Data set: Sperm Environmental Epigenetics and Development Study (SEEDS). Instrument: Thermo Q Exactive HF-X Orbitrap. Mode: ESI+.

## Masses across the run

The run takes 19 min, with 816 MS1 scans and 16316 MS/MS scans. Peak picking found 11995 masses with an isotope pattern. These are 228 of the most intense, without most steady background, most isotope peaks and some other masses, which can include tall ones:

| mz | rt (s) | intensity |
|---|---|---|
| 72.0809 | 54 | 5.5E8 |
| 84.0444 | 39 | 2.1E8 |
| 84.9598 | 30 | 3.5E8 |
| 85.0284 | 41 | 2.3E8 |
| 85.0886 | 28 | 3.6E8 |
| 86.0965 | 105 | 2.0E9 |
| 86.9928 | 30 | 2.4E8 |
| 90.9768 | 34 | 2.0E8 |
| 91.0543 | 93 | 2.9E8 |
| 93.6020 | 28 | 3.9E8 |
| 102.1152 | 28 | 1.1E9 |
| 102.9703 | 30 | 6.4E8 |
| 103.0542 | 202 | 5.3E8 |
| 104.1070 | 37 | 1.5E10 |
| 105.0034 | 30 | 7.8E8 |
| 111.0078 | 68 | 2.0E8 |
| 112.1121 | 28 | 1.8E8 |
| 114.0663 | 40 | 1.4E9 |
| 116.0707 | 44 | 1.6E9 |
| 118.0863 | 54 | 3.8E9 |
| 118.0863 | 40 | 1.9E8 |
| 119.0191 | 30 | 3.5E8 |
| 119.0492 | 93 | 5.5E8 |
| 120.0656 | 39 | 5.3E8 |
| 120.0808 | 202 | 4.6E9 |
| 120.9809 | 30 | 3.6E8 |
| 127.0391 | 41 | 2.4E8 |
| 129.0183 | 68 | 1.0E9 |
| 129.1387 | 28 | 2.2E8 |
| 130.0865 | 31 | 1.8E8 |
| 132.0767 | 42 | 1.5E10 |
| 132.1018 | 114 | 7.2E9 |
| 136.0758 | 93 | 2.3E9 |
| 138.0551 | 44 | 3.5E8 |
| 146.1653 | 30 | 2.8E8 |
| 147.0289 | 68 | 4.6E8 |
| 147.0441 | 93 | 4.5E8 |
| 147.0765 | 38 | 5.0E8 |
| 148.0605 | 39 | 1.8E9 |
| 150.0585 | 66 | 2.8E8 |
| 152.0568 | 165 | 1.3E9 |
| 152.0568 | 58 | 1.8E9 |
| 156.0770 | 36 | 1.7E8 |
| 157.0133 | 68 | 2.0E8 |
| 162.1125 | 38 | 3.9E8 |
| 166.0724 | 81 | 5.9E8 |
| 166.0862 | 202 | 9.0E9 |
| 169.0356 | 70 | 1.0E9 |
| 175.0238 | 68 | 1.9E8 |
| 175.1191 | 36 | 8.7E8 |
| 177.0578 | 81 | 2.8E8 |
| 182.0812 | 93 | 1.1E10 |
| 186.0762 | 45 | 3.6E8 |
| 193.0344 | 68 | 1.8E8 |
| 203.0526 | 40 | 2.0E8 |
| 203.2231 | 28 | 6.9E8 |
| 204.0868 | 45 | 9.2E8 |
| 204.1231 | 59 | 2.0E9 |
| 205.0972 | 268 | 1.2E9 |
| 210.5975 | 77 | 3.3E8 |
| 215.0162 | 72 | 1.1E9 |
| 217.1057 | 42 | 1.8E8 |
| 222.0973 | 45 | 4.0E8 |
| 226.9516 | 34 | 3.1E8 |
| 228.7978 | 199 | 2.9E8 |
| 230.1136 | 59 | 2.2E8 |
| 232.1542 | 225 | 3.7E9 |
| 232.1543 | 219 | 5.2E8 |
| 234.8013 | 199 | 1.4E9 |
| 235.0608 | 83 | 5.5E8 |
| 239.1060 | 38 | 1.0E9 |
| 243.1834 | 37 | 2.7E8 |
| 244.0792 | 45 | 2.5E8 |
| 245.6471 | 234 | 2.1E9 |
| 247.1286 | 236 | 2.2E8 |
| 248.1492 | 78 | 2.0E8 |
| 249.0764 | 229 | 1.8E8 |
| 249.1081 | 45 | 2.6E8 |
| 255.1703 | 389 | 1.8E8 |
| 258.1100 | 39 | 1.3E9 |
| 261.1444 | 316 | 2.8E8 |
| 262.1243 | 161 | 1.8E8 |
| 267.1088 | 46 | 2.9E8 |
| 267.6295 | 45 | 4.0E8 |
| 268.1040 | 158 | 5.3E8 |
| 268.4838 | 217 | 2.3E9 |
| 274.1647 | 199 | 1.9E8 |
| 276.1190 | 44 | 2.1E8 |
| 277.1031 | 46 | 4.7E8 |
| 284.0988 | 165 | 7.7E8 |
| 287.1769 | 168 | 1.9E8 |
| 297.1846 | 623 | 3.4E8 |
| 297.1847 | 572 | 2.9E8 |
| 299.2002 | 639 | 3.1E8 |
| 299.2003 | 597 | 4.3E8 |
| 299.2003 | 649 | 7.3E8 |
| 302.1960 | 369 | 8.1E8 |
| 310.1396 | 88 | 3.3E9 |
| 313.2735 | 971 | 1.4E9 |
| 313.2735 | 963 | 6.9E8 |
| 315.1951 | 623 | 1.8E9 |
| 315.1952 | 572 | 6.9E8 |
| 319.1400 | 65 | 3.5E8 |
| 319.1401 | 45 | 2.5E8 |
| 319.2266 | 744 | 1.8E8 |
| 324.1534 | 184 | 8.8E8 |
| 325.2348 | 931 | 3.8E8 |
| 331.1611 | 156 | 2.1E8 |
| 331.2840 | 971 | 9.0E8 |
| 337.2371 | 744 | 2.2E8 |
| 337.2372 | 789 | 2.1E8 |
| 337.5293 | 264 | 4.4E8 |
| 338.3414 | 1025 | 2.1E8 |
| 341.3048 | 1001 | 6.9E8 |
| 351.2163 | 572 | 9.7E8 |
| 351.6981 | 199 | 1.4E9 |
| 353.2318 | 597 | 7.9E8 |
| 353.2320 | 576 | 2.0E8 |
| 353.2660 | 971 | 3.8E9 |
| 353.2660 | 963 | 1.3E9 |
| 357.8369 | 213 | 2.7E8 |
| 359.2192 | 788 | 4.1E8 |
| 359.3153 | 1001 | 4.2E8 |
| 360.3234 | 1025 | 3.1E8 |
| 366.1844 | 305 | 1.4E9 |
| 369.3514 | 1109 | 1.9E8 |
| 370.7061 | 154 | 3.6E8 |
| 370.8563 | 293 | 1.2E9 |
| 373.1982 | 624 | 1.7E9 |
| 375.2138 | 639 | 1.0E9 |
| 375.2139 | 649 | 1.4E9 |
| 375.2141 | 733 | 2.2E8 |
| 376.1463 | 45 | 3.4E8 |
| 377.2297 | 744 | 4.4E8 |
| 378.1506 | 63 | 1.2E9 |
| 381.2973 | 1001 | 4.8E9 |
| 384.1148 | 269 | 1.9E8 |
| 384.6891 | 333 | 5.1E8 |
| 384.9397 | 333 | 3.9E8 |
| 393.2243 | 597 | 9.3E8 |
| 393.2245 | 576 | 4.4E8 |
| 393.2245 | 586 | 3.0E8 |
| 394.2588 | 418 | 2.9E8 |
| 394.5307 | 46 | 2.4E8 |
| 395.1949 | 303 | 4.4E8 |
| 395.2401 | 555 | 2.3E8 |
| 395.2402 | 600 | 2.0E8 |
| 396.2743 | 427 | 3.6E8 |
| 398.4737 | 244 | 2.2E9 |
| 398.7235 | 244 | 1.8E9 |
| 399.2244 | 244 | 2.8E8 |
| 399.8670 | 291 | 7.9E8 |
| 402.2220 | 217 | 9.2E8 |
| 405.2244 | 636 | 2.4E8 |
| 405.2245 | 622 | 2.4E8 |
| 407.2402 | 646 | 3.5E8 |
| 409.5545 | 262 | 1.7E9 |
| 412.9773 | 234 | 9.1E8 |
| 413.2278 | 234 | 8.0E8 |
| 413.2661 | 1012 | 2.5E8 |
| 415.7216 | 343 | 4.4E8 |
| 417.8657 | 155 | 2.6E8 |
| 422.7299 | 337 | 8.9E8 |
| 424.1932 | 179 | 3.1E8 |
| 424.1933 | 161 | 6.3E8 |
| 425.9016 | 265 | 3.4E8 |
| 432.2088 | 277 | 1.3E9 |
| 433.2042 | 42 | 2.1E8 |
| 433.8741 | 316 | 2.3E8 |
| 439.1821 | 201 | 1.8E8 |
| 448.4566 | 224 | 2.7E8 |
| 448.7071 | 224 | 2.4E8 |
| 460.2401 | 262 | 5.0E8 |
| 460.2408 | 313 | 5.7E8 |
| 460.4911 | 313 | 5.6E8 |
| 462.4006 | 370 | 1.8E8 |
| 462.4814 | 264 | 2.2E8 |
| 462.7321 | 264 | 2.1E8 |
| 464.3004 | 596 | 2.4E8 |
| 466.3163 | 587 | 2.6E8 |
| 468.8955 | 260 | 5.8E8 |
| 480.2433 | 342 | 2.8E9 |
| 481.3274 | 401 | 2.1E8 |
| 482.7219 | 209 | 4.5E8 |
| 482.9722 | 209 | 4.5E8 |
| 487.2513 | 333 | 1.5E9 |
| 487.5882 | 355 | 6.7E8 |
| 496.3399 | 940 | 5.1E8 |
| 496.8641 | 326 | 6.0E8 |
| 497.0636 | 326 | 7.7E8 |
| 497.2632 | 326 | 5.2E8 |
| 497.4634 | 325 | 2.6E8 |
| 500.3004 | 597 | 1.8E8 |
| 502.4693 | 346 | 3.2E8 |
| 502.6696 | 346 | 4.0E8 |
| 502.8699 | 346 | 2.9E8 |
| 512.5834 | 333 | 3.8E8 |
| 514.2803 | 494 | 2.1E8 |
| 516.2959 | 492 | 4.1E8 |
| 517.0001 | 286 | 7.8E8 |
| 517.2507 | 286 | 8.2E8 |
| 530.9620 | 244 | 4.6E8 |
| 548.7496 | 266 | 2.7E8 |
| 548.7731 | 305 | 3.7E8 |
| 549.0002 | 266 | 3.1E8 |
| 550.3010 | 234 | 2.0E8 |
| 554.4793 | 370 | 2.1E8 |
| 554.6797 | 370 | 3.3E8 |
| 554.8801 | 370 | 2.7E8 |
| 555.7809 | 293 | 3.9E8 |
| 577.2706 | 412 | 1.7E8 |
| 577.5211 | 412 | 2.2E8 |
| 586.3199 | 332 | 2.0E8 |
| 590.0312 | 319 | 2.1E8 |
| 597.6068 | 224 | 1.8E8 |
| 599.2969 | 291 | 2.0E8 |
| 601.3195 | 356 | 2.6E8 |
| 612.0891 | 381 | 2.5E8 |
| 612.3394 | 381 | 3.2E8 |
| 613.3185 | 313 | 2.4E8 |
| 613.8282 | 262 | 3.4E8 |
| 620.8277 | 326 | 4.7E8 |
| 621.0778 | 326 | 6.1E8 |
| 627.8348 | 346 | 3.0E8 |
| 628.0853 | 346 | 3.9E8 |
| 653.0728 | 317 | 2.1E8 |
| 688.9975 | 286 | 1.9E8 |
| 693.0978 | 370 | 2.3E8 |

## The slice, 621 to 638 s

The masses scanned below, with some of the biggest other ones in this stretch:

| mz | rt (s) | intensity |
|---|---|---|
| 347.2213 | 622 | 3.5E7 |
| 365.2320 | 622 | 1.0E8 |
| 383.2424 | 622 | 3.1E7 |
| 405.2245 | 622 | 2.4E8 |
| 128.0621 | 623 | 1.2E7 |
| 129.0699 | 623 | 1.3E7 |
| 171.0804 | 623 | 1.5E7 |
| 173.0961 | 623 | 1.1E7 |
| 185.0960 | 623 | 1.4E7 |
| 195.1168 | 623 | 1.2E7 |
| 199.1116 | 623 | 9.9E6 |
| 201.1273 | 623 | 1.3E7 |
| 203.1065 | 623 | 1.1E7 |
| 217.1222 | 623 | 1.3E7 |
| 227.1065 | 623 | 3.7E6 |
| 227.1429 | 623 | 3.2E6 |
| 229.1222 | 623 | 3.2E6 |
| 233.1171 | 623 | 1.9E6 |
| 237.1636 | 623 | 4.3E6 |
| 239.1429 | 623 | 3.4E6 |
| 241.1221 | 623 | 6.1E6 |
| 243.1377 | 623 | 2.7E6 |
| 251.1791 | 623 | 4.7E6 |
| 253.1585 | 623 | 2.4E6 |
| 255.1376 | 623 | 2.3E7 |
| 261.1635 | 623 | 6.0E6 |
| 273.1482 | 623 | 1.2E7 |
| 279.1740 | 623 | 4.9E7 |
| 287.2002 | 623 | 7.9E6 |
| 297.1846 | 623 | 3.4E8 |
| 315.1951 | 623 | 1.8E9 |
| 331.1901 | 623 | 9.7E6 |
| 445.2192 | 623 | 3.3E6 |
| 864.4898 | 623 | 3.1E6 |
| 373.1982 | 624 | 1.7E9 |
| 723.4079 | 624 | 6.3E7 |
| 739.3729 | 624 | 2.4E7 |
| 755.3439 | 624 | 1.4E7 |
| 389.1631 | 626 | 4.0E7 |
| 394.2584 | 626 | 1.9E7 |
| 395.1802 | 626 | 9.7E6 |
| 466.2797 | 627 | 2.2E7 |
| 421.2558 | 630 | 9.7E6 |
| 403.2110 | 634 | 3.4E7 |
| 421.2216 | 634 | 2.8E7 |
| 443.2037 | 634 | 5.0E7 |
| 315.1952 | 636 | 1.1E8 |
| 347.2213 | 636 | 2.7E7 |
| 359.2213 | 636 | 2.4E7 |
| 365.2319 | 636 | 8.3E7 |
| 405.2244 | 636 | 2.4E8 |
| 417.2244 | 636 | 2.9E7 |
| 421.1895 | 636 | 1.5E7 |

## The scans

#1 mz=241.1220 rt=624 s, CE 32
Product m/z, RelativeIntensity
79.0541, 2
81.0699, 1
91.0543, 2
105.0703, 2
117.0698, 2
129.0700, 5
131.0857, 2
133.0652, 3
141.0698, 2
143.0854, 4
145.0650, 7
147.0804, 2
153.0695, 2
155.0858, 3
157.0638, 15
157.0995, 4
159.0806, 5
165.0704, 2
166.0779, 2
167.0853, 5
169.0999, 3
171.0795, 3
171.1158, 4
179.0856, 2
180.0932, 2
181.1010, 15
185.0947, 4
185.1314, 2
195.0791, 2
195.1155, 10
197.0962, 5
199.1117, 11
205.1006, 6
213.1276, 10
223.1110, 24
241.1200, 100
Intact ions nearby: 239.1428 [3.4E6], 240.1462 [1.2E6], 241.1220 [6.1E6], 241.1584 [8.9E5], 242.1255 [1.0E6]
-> Neutral losses: H2O to 223.1110, CO to 213.1276, C2H2O to 199.1117, C2H4O2 to 181.1010. Low-mass fragments fit 165.0704 C13H9+, 155.0858 C12H11+, 143.0854 C11H11+, 141.0698 C11H9+, 131.0857 C10H11+, 129.0700 C10H9+, 117.0698 C9H9+, 105.0703 C8H9+, 91.0543 C7H7+, 81.0699 C6H9+, 79.0541 C6H7+. No confident formula. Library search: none.

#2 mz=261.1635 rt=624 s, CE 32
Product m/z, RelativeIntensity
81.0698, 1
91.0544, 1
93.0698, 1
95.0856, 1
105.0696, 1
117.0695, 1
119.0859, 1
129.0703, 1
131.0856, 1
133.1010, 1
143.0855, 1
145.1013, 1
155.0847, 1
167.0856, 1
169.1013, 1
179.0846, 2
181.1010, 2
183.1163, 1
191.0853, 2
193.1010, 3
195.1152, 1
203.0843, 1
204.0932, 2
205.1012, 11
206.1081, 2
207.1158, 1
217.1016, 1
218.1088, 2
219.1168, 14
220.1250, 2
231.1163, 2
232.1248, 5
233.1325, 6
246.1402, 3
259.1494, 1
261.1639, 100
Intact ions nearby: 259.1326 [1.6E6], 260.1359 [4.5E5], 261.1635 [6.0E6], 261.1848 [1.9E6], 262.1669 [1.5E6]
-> The ion is C20H21+.
Peak formulas, by exact mass: 261.1639 = precursor | 246.1402 = C19H18+• | 233.1325 = C18H17+ (loss of C2H4) | 232.1248 = C18H16+• | 231.1163 = C18H15+ (loss of C2H6) | 220.1250 = C17H16+• | 219.1168 = C17H15+ (loss of C3H6) | 218.1088 = C17H14+• | 217.1016 = C17H13+ (loss of C3H8) | 205.1012 = C16H13+ (loss of C4H8) | 204.0932 = C16H12+• | 193.1010 = C15H13+ (loss of C5H8) | 191.0853 = C15H11+ (loss of C5H10) | 183.1163 = C14H15+ (loss of C6H6) | 181.1010 = C14H13+ (loss of C6H8) | 169.1013 = C13H13+ (loss of C7H8) | 167.0856 = C13H11+ (loss of C7H10) | 155.0847 = C12H11+ (loss of C8H10) | 145.1013 = C11H13+ (loss of C9H8) | 143.0855 = C11H11+ (loss of C9H10) | 131.0856 = C10H11+ (loss of C10H10) | 129.0703 = C10H9+ (loss of C10H12) | 119.0859 = C9H11+ (loss of C11H10) | 105.0696 = C8H9+ (loss of C12H12) | 95.0856 = C7H11+ (loss of C13H10) | 93.0698 = C7H9+ (loss of C13H12) | 91.0544 = C7H7+ (loss of C13H14) | 81.0698 = C6H9+ (loss of C14H12)

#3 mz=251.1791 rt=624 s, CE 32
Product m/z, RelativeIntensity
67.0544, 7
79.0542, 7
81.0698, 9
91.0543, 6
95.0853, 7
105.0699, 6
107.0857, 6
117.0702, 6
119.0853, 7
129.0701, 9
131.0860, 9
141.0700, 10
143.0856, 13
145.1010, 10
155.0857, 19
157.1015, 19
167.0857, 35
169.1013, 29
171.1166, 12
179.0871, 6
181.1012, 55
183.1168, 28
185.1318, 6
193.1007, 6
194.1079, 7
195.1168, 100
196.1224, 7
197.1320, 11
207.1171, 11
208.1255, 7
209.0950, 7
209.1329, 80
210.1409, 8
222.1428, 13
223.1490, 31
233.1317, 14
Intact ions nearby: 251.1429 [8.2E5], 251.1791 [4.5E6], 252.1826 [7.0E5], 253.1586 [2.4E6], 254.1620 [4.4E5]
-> Neutral losses: C2H4 to 223.1490, C3H6 to 209.1329, C4H8 to 195.1168, C5H8 to 183.1168. Tentative formulas, best first: C19H23+ 0.88. Under C19H23+: peaks explained: 223.1490 C17H19+, 209.1329 C16H17+, 207.1171 C16H15+, 197.1320 C15H17+, 195.1168 C15H15+, 193.1007 C15H13+, 185.1318 C14H17+, 183.1168 C14H15+, 181.1012 C14H13+, 171.1166 C13H15+, 169.1013 C13H13+, 167.0857 C13H11+, 157.1015 C12H13+, 155.0857 C12H11+, 145.1010 C11H13+, 143.0856 C11H11+, 141.0700 C11H9+, 131.0860 C10H11+, 129.0701 C10H9+, 119.0853 C9H11+, 117.0702 C9H9+, 107.0857 C8H11+, 105.0699 C8H9+, 95.0853 C7H11+, 91.0543 C7H7+, 81.0698 C6H9+, 79.0542 C6H7+, 67.0544 C5H7+. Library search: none.

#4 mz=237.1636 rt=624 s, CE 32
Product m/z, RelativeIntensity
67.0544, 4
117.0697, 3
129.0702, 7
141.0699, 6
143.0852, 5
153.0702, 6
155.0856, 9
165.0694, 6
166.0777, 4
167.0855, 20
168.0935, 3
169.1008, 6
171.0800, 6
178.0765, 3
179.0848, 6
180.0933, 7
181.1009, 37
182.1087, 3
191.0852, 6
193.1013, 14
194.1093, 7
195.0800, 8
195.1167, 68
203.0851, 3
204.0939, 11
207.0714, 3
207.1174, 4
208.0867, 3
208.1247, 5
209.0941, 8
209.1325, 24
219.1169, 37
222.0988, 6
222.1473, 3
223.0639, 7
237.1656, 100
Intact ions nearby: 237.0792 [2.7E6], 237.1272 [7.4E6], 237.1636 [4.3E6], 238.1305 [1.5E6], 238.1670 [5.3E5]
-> The ion is C18H21+.
Peak formulas, by exact mass: 237.1656 = precursor | 209.1325 = C16H17+ (loss of C2H4) | 207.1174 = C16H15+ (loss of C2H6) | 195.1167 = C15H15+ (loss of C3H6) | 193.1013 = C15H13+ (loss of C3H8) | 181.1009 = C14H13+ (loss of C4H8) | 180.0933 = C14H12+• | 179.0848 = C14H11+ (loss of C4H10) | 169.1008 = C13H13+ (loss of C5H8) | 167.0855 = C13H11+ (loss of C5H10) | 165.0694 = C13H9+ (loss of C5H12) | 155.0856 = C12H11+ (loss of C6H10) | 153.0702 = C12H9+ (loss of C6H12) | 143.0852 = C11H11+ (loss of C7H10) | 141.0699 = C11H9+ (loss of C7H12) | 129.0702 = C10H9+ (loss of C8H12) | 117.0697 = C9H9+ (loss of C9H12) | 67.0544 = C5H7+ (loss of C13H14)

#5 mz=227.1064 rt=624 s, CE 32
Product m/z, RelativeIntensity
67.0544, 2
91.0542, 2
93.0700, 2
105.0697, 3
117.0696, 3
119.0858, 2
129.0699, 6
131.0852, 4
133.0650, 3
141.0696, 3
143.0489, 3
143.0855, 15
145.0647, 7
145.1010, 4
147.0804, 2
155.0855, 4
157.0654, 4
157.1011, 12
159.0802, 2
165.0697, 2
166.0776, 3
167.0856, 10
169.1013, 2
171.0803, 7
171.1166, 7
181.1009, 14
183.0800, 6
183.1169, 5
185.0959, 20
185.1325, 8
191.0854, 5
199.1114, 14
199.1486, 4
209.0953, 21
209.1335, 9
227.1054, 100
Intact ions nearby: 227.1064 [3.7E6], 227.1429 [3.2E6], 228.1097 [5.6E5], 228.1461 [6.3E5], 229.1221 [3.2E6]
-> The ion is C15H15O2+.
Peak formulas, by exact mass: 227.1054 = precursor | 209.0953 = C15H13O+ (loss of H2O) | 199.1114 = C14H15O+ (loss of CO) | 191.0854 = C15H11+ (loss of 2 H2O) | 185.0959 = C13H13O+ (loss of C2H2O) | 183.1169 = C14H15+ (loss of CO2) | 183.0800 = C13H11O+ (loss of C2H4O) | 181.1009 = C14H13+ (loss of CH2O2) | 171.1166 = C13H15+ (loss of C2O2) | 171.0803 = C12H11O+ (loss of C3H4O) | 169.1013 = C13H13+ (loss of C2H2O2) | 167.0856 = C13H11+ (loss of C2H4O2) | 166.0776 = C13H10+• | 165.0697 = C13H9+ (loss of C2H6O2) | 159.0802 = C11H11O+ (loss of C4H4O) | 157.1011 = C12H13+ (loss of C3H2O2) | 157.0654 = C11H9O+ (loss of C4H6O) | 155.0855 = C12H11+ (loss of C3H4O2) | 147.0804 = C10H11O+ (loss of C5H4O) | 145.1010 = C11H13+ (loss of C4H2O2) | 145.0647 = C10H9O+ (loss of C5H6O) | 143.0855 = C11H11+ (loss of C4H4O2) | 143.0489 = C10H7O+ (loss of C5H8O) | 141.0696 = C11H9+ (loss of C4H6O2) | 133.0650 = C9H9O+ (loss of C6H6O) | 131.0852 = C10H11+ (loss of C5H4O2) | 129.0699 = C10H9+ (loss of C5H6O2) | 119.0858 = C9H11+ (loss of C6H4O2) | 117.0696 = C9H9+ (loss of C6H6O2) | 105.0697 = C8H9+ (loss of C7H6O2) | 93.0700 = C7H9+ (loss of C8H6O2) | 91.0542 = C7H7+ (loss of C8H8O2) | 67.0544 = C5H7+ (loss of C10H8O2)

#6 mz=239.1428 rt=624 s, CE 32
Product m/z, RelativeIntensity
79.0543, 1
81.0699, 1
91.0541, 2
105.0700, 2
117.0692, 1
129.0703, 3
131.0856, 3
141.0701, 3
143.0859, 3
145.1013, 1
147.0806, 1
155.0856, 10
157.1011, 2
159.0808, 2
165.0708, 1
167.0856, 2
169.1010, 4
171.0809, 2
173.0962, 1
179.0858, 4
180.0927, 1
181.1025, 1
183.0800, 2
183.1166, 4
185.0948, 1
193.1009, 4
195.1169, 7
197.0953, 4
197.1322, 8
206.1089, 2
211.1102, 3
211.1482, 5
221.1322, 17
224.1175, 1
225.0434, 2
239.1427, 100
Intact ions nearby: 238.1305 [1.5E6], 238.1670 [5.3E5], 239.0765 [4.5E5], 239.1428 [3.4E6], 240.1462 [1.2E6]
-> The ion is C17H19O+.
Peak formulas, by exact mass: 239.1427 = precursor | 221.1322 = C17H17+ (loss of H2O) | 211.1482 = C16H19+ (loss of CO) | 206.1089 = C16H14+• | 197.1322 = C15H17+ (loss of C2H2O) | 197.0953 = C14H13O+ (loss of C3H6) | 195.1169 = C15H15+ (loss of C2H4O) | 193.1009 = C15H13+ (loss of C2H6O) | 183.1166 = C14H15+ (loss of C3H4O) | 183.0800 = C13H11O+ (loss of C4H8) | 179.0858 = C14H11+ (loss of C3H8O) | 173.0962 = C12H13O+ (loss of C5H6) | 171.0809 = C12H11O+ (loss of C5H8) | 169.1010 = C13H13+ (loss of C4H6O) | 167.0856 = C13H11+ (loss of C4H8O) | 165.0708 = C13H9+ (loss of C4H10O) | 159.0808 = C11H11O+ (loss of C6H8) | 157.1011 = C12H13+ (loss of C5H6O) | 155.0856 = C12H11+ (loss of C5H8O) | 147.0806 = C10H11O+ (loss of C7H8) | 145.1013 = C11H13+ (loss of C6H6O) | 143.0859 = C11H11+ (loss of C6H8O) | 141.0701 = C11H9+ (loss of C6H10O) | 131.0856 = C10H11+ (loss of C7H8O) | 129.0703 = C10H9+ (loss of C7H10O) | 117.0692 = C9H9+ (loss of C8H10O) | 105.0700 = C8H9+ (loss of C9H10O) | 91.0541 = C7H7+ (loss of C10H12O) | 81.0699 = C6H9+ (loss of C11H10O) | 79.0543 = C6H7+ (loss of C11H12O)

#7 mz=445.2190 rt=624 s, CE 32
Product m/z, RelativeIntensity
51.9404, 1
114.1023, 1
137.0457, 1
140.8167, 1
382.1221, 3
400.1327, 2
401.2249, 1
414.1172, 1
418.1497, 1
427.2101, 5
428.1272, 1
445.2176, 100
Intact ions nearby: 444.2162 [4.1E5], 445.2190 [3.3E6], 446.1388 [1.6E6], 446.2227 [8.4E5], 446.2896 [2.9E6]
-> Ion formula probably C23H34NaO7+.

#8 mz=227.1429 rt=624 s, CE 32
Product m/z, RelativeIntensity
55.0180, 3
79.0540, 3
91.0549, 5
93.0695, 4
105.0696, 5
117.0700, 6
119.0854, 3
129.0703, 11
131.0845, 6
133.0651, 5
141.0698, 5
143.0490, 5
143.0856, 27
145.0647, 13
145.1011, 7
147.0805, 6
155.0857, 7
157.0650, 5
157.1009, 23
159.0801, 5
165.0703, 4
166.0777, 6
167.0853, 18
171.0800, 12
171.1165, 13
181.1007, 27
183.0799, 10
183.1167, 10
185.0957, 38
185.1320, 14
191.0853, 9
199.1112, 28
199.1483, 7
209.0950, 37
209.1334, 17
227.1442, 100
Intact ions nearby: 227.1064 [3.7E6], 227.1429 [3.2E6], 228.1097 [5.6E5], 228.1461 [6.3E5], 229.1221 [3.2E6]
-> The ion is C16H19O+.
Peak formulas, by exact mass: 227.1442 = precursor | 209.1334 = C16H17+ (loss of H2O) | 199.1483 = C15H19+ (loss of CO) | 199.1112 = C14H15O+ (loss of C2H4) | 185.1320 = C14H17+ (loss of C2H2O) | 185.0957 = C13H13O+ (loss of C3H6) | 183.1167 = C14H15+ (loss of C2H4O) | 183.0799 = C13H11O+ (loss of C3H8) | 181.1007 = C14H13+ (loss of C2H6O) | 171.1165 = C13H15+ (loss of C3H4O) | 171.0800 = C12H11O+ (loss of C4H8) | 167.0853 = C13H11+ (loss of C3H8O) | 166.0777 = C13H10+• | 165.0703 = C13H9+ | 159.0801 = C11H11O+ (loss of C5H8) | 157.1009 = C12H13+ (loss of C4H6O) | 157.0650 = C11H9O+ (loss of C5H10) | 155.0857 = C12H11+ (loss of C4H8O) | 147.0805 = C10H11O+ (loss of C6H8) | 145.1011 = C11H13+ (loss of C5H6O) | 145.0647 = C10H9O+ (loss of C6H10) | 143.0856 = C11H11+ (loss of C5H8O) | 143.0490 = C10H7O+ (loss of C6H12) | 141.0698 = C11H9+ (loss of C5H10O) | 133.0651 = C9H9O+ (loss of C7H10) | 129.0703 = C10H9+ (loss of C6H10O) | 119.0854 = C9H11+ (loss of C7H8O) | 117.0700 = C9H9+ (loss of C7H10O) | 105.0696 = C8H9+ (loss of C8H10O) | 93.0695 = C7H9+ (loss of C9H10O) | 91.0549 = C7H7+ (loss of C9H12O) | 79.0540 = C6H7+ (loss of C10H12O) | 55.0180 = C3H3O+ (loss of C13H16)

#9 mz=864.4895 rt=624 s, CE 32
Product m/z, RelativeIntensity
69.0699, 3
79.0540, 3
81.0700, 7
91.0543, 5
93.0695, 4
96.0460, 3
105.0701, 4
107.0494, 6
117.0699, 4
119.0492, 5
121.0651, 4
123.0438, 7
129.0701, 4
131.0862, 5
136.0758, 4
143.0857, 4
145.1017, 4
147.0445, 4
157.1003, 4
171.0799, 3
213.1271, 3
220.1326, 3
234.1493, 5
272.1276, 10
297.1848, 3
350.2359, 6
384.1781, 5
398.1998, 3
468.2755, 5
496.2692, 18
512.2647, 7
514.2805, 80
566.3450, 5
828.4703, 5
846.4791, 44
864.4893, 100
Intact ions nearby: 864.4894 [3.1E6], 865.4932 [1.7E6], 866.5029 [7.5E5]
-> Neutral losses: H2O to 846.4791. Low-mass fragments fit 145.1017 C11H13+, 143.0857 C11H11+, 136.0758 C8H10NO+, 131.0862 C10H11+, 123.0438 C7H7O2+, 121.0651 C8H9O+, 107.0494 C7H7O+, 105.0701 C8H9+, 91.0543 C7H7+, 81.0700 C6H9+. No confident formula. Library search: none.

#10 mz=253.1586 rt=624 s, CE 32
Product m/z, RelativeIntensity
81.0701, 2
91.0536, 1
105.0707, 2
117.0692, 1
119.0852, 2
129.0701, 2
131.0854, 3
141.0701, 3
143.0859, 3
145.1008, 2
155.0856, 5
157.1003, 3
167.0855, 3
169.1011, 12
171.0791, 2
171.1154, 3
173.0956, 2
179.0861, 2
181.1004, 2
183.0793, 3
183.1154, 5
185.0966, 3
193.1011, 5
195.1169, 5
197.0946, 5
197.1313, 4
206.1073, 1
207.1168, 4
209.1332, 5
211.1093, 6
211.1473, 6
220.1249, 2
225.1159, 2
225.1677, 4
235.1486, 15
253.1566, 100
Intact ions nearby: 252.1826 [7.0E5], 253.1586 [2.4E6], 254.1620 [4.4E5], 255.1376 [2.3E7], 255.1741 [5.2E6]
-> Neutral losses: H2O to 235.1486, C2H2O to 211.1473, C2H6O to 207.1168, C5H8 to 185.0966. Low-mass fragments fit 169.1011 C13H13+, 155.0856 C12H11+, 145.1008 C11H13+, 143.0859 C11H11+, 141.0701 C11H9+, 131.0854 C10H11+, 129.0701 C10H9+, 119.0852 C9H11+, 81.0701 C6H9+. No confident formula. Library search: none.

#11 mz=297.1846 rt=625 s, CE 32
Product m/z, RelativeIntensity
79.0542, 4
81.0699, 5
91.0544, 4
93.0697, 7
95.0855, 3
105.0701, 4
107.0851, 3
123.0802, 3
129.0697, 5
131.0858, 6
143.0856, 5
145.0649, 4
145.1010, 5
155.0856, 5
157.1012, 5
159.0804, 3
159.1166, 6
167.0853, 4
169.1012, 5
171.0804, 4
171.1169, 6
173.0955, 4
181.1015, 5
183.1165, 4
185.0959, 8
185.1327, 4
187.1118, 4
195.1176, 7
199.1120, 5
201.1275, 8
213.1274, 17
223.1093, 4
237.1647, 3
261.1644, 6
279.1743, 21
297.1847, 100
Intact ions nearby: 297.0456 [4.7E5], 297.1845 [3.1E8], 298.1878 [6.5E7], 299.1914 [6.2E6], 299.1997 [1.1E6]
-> The ion is C20H25O2+.
Peak formulas, by exact mass: 297.1847 = precursor | 279.1743 = C20H23O+ (loss of H2O) | 261.1644 = C20H21+ (loss of 2 H2O) | 237.1647 = C18H21+ (loss of C2H4O2) | 213.1274 = C15H17O+ (loss of C5H8O) | 201.1275 = C14H17O+ (loss of C6H8O) | 199.1120 = C14H15O+ (loss of C6H10O) | 195.1176 = C15H15+ (loss of C5H10O2) | 187.1118 = C13H15O+ (loss of C7H10O) | 185.1327 = C14H17+ (loss of C6H8O2) | 185.0959 = C13H13O+ (loss of C7H12O) | 183.1165 = C14H15+ (loss of C6H10O2) | 181.1015 = C14H13+ (loss of C6H12O2) | 173.0955 = C12H13O+ (loss of C8H12O) | 171.1169 = C13H15+ (loss of C7H10O2) | 171.0804 = C12H11O+ (loss of C8H14O) | 169.1012 = C13H13+ (loss of C7H12O2) | 167.0853 = C13H11+ (loss of C7H14O2) | 159.1166 = C12H15+ (loss of C8H10O2) | 159.0804 = C11H11O+ (loss of C9H14O) | 157.1012 = C12H13+ (loss of C8H12O2) | 155.0856 = C12H11+ (loss of C8H14O2) | 145.1010 = C11H13+ (loss of C9H12O2) | 145.0649 = C10H9O+ (loss of C10H16O) | 143.0856 = C11H11+ (loss of C9H14O2) | 131.0858 = C10H11+ (loss of C10H14O2) | 129.0697 = C10H9+ (loss of C10H16O2) | 123.0802 = C8H11O+ (loss of C12H14O) | 107.0851 = C8H11+ (loss of C12H14O2) | 105.0701 = C8H9+ (loss of C12H16O2) | 95.0855 = C7H11+ | 93.0697 = C7H9+ | 91.0544 = C7H7+ | 81.0699 = C6H9+ | 79.0542 = C6H7+

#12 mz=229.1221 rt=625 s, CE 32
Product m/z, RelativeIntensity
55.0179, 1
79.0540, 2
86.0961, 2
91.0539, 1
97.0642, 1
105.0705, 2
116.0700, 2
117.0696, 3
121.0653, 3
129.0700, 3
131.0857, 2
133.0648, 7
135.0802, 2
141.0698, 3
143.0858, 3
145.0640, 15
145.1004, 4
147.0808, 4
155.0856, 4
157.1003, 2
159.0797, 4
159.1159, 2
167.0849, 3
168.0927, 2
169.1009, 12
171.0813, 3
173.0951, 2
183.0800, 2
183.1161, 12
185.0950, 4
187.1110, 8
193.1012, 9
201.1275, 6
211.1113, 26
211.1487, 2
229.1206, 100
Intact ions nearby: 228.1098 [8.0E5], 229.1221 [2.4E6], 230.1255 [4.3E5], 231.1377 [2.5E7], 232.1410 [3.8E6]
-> Neutral losses: H2O to 211.1113, 2 H2O to 193.1012, CH2O2 to 183.1161, C2H4O2 to 169.1009. Low-mass fragments fit 169.1009 C13H13+, 155.0856 C12H11+, 143.0858 C11H11+, 141.0698 C11H9+, 135.0802 C9H11O+, 131.0857 C10H11+, 129.0700 C10H9+, 121.0653 C8H9O+, 117.0696 C9H9+, 105.0705 C8H9+, 91.0539 C7H7+, 86.0961 C5H12N+, 79.0540 C6H7+, 55.0179 C3H3O+. No confident formula. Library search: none.

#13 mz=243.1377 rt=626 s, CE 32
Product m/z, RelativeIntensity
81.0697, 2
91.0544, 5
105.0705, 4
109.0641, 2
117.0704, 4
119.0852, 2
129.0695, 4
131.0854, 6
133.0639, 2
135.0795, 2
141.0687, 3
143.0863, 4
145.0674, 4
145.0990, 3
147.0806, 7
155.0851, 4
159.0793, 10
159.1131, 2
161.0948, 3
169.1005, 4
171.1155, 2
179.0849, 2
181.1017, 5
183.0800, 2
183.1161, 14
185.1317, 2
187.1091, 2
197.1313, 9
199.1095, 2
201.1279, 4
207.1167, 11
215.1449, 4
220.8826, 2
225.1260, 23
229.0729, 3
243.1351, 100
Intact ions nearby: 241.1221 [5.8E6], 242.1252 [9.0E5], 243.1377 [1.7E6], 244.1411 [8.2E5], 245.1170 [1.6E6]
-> Neutral losses: 2 H2O to 207.1167, C2H2O to 201.1279, CH2O2 to 197.1313, C2H4O2 to 183.1161. Low-mass fragments fit 155.0851 C12H11+, 131.0854 C10H11+, 129.0695 C10H9+, 119.0852 C9H11+, 117.0704 C9H9+, 105.0705 C8H9+, 91.0544 C7H7+, 81.0697 C6H9+. No confident formula. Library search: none.

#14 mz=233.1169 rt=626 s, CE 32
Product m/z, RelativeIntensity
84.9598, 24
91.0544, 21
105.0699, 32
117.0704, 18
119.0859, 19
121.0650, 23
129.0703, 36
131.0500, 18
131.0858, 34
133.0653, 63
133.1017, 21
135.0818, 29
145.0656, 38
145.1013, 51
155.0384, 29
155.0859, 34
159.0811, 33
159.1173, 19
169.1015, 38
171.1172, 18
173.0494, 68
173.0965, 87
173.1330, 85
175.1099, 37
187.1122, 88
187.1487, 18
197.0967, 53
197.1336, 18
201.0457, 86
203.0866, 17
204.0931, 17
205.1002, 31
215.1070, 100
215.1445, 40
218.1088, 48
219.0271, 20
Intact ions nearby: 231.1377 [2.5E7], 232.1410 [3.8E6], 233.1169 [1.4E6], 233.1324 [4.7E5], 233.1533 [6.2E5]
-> The ion is C14H17O3+.
Possible structures for C14H16O3 [M+H]+ (probability): fraxinellone, CC1=C2C(=O)OC(c3ccoc3)C2(C)CCC1, p=0.14 | other, p=0.86
Peak formulas, by exact mass: 215.1070 = C14H15O2+ (loss of H2O) | 197.0967 = C14H13O+ (loss of 2 H2O) | 187.1122 = C13H15O+ (loss of CH2O2) | 173.0965 = C12H13O+ (loss of C2H4O2) | 171.1172 = C13H15+ (loss of CH2O3) | 169.1015 = C13H13+ (loss of CH2O2 + H2O) | 159.1173 = C12H15+ (loss of C2H2O3) | 159.0811 = C11H11O+ (loss of C3H6O2) | 155.0859 = C12H11+ (loss of C2H6O3) | 145.1013 = C11H13+ (loss of C3H4O3) | 145.0656 = C10H9O+ (loss of C4H8O2) | 133.1017 = C10H13+ (loss of C4H4O3) | 133.0653 = C9H9O+ (loss of C5H8O2) | 131.0858 = C10H11+ (loss of C4H6O3) | 131.0500 = C9H7O+ (loss of C5H10O2) | 129.0703 = C10H9+ (loss of C4H8O3) | 121.0650 = C8H9O+ (loss of C6H8O2) | 119.0859 = C9H11+ (loss of C5H6O3) | 117.0704 = C9H9+ (loss of C5H8O3) | 105.0699 = C8H9+ (loss of C6H8O3) | 91.0544 = C7H7+ (loss of C7H10O3)

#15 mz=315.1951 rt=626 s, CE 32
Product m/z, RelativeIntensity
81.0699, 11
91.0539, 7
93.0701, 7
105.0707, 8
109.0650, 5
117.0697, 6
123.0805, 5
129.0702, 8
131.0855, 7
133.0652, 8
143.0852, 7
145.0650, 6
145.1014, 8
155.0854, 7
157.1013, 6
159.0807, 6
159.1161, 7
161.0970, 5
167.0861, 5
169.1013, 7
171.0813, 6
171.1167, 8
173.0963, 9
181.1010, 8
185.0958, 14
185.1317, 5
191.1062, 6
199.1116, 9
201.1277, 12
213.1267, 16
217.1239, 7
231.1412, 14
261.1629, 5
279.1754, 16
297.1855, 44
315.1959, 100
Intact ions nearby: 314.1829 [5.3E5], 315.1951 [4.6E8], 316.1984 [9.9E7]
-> The ion is C20H27O3+.
Possible structures for C20H28O4 [M+H-H2O]+ (probability): PGB3 (LMFA03010141), CCC=CCC(O)C=CC1=C(CC=CCCCC(=O)O)C(=O)CC1, p=0.15 | other, p=0.85
Peak formulas, by exact mass: 315.1959 = precursor | 297.1855 = C20H25O2+ (loss of H2O) | 279.1754 = C20H23O+ (loss of 2 H2O) | 213.1267 = C15H17O+ (loss of C5H10O2) | 201.1277 = C14H17O+ (loss of C6H10O2) | 199.1116 = C14H15O+ (loss of C6H12O2) | 191.1062 = C12H15O2+ (loss of C8H12O) | 185.1317 = C14H17+ (loss of C6H10O3) | 185.0958 = C13H13O+ (loss of C7H14O2) | 181.1010 = C14H13+ (loss of C6H14O3) | 173.0963 = C12H13O+ (loss of C8H14O2) | 171.1167 = C13H15+ (loss of C7H12O3) | 171.0813 = C12H11O+ (loss of C8H16O2) | 169.1013 = C13H13+ (loss of C7H14O3) | 167.0861 = C13H11+ (loss of C7H16O3) | 161.0970 = C11H13O+ (loss of C9H14O2) | 159.1161 = C12H15+ (loss of C8H12O3) | 159.0807 = C11H11O+ (loss of C9H16O2) | 157.1013 = C12H13+ (loss of C8H14O3) | 155.0854 = C12H11+ (loss of C8H16O3) | 145.1014 = C11H13+ (loss of C9H14O3) | 145.0650 = C10H9O+ (loss of C10H18O2) | 143.0852 = C11H11+ (loss of C9H16O3) | 133.0652 = C9H9O+ (loss of C11H18O2) | 131.0855 = C10H11+ (loss of C10H16O3) | 129.0702 = C10H9+ (loss of C10H18O3) | 123.0805 = C8H11O+ (loss of C12H16O2) | 117.0697 = C9H9+ (loss of C11H18O3) | 109.0650 = C7H9O+ | 105.0707 = C8H9+ | 93.0701 = C7H9+ | 91.0539 = C7H7+ | 81.0699 = C6H9+

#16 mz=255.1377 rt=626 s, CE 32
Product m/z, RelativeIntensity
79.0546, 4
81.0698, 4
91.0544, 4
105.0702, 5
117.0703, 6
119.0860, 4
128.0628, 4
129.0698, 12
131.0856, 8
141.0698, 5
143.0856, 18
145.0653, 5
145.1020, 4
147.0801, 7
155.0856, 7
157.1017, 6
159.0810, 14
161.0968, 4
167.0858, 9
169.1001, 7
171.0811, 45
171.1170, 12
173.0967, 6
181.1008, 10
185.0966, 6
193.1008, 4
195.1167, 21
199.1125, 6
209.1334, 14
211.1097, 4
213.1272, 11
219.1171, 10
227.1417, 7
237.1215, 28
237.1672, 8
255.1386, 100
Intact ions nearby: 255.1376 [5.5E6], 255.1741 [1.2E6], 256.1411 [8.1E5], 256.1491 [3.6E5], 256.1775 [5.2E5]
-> The ion is C17H19O2+.
Peak formulas, by exact mass: 255.1386 = precursor | 219.1171 = C17H15+ (loss of 2 H2O) | 213.1272 = C15H17O+ (loss of C2H2O) | 209.1334 = C16H17+ (loss of CH2O2) | 199.1125 = C14H15O+ (loss of C3H4O) | 195.1167 = C15H15+ (loss of C2H4O2) | 193.1008 = C15H13+ (loss of C2H6O2) | 185.0966 = C13H13O+ (loss of C4H6O) | 181.1008 = C14H13+ (loss of C3H6O2) | 173.0967 = C12H13O+ (loss of C5H6O) | 171.1170 = C13H15+ (loss of C4H4O2) | 171.0811 = C12H11O+ (loss of C5H8O) | 167.0858 = C13H11+ (loss of C4H8O2) | 161.0968 = C11H13O+ (loss of C6H6O) | 159.0810 = C11H11O+ (loss of C6H8O) | 157.1017 = C12H13+ (loss of C5H6O2) | 155.0856 = C12H11+ (loss of C5H8O2) | 147.0801 = C10H11O+ (loss of C7H8O) | 145.1020 = C11H13+ (loss of C6H6O2) | 145.0653 = C10H9O+ (loss of C7H10O) | 143.0856 = C11H11+ (loss of C6H8O2) | 141.0698 = C11H9+ (loss of C6H10O2) | 131.0856 = C10H11+ (loss of C7H8O2) | 129.0698 = C10H9+ (loss of C7H10O2) | 119.0860 = C9H11+ (loss of C8H8O2) | 117.0703 = C9H9+ (loss of C8H10O2) | 105.0702 = C8H9+ (loss of C9H10O2) | 91.0544 = C7H7+ (loss of C10H12O2) | 81.0698 = C6H9+ (loss of C11H10O2) | 79.0546 = C6H7+ (loss of C11H12O2)

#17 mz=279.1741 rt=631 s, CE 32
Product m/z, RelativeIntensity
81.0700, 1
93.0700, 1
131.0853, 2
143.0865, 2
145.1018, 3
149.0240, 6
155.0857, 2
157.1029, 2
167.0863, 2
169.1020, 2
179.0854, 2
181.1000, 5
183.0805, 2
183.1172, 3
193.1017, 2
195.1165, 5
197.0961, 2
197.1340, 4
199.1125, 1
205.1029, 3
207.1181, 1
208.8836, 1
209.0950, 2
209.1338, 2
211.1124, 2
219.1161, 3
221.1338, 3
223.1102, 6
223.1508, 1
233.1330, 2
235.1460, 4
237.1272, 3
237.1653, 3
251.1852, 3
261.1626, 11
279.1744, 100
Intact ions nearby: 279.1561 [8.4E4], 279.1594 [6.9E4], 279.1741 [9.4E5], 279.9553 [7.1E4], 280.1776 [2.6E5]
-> Elutes with scan 11, whose fragments include this mass, so it may be a piece formed before the scan. From this scan alone: The ion is C20H23O+. Another ion of the same compound would help confirm this.

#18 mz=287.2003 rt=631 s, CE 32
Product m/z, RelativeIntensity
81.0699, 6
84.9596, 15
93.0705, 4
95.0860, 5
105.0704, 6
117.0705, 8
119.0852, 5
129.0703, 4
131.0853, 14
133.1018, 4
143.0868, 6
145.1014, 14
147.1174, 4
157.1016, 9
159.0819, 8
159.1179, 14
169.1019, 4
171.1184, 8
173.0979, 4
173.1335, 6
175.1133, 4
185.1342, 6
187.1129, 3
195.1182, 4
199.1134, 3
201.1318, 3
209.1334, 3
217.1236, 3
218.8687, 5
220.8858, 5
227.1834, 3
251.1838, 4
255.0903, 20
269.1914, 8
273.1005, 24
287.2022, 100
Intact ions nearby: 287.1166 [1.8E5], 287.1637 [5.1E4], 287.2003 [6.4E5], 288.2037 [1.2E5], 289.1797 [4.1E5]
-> The ion is C19H27O2+. This scan alone may not settle the call.

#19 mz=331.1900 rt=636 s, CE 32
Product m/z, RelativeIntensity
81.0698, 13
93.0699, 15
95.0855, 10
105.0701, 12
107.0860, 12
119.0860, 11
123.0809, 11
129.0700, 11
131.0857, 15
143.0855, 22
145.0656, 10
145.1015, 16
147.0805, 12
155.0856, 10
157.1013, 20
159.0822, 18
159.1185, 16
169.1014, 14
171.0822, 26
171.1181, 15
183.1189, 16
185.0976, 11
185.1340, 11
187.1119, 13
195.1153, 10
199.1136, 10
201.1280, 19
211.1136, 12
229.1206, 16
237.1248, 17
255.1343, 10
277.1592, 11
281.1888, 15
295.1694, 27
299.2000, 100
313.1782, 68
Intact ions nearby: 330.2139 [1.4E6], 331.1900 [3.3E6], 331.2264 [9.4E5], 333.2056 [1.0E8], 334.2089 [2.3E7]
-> The ion is C20H27O4+.

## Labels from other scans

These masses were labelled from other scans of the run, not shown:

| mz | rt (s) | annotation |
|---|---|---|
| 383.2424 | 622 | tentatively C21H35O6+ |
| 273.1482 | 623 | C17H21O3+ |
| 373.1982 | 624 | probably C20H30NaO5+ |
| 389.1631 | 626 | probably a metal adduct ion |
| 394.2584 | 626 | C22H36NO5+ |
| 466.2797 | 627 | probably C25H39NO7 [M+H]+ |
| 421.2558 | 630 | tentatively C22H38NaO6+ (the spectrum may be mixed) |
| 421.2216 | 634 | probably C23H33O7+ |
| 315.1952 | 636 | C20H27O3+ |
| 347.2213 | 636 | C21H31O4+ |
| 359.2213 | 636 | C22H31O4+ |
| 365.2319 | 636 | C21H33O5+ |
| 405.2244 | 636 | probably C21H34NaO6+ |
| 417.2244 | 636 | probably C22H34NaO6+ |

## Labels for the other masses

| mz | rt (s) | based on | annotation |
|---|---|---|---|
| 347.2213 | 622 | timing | probably [M+H-2H2O]+ of the molecule that gives 383.2424 (tentatively C21H34O6) |
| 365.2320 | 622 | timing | probably [M+H-H2O]+ of the molecule that gives 383.2424 (tentatively C21H34O6) |
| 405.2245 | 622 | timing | probably [M+Na]+ of the molecule that gives 383.2424 (tentatively C21H34O6) |
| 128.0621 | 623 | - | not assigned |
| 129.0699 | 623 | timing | probably an in-source fragment of the molecule that gives 287.2002 (C19H27O2+) |
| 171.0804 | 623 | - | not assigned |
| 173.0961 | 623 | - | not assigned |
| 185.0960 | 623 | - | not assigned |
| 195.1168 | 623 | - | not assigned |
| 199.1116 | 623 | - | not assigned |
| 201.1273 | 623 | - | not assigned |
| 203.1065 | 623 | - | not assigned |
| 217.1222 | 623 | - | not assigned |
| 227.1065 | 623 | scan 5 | C15H15O2+ |
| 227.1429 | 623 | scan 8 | C16H19O+ |
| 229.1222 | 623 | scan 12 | not assigned |
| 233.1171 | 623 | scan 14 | C14H17O3+ |
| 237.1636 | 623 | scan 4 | C18H21+ |
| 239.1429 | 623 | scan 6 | C17H19O+ |
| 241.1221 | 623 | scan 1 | not assigned |
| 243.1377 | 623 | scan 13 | not assigned |
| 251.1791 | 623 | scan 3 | not assigned |
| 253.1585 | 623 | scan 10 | not assigned |
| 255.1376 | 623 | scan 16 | C17H19O2+ |
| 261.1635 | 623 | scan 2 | C20H21+ |
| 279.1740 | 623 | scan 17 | probably C20H23O+ |
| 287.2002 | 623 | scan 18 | probably C19H27O2+ |
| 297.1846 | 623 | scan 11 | C20H25O2+ |
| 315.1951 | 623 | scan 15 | C20H27O3+ |
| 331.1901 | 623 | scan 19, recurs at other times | probably C20H27O4+ (perhaps background, or a peak's tail) |
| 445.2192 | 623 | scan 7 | tentatively C23H34NaO7+ |
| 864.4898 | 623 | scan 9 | not assigned |
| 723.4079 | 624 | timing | probably [2M+Na]+ of the molecule that gives 373.1982 (C20H30O5) |
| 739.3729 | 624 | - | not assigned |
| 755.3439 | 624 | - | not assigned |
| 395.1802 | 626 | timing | probably [M+2Na-H]+ of the molecule that gives 373.1982 (C20H30O5) |
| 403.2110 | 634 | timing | probably [M+H-H2O]+ of the molecule that gives 421.2216 (C23H32O7) |
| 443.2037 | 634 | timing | probably [M+Na]+ of the molecule that gives 421.2216 (C23H32O7) |
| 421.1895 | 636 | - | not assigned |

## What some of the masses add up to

- At 622 s, 4 masses probably come from one molecule, C21H34O6: 383.2424 [M+H]+, 405.2245 [M+Na]+, 365.2320 [M+H-H2O]+ and 347.2213 [M+H-2H2O]+.
- At 624 s, 3 masses probably come from one molecule, C20H30O5: 373.1982 [M+Na]+, 395.1802 [M+2Na-H]+ and 723.4079 [2M+Na]+.
- At 634 s, 3 masses probably come from one molecule, C23H32O7: 421.2216 [M+H]+, 443.2037 [M+Na]+ and 403.2110 [M+H-H2O]+.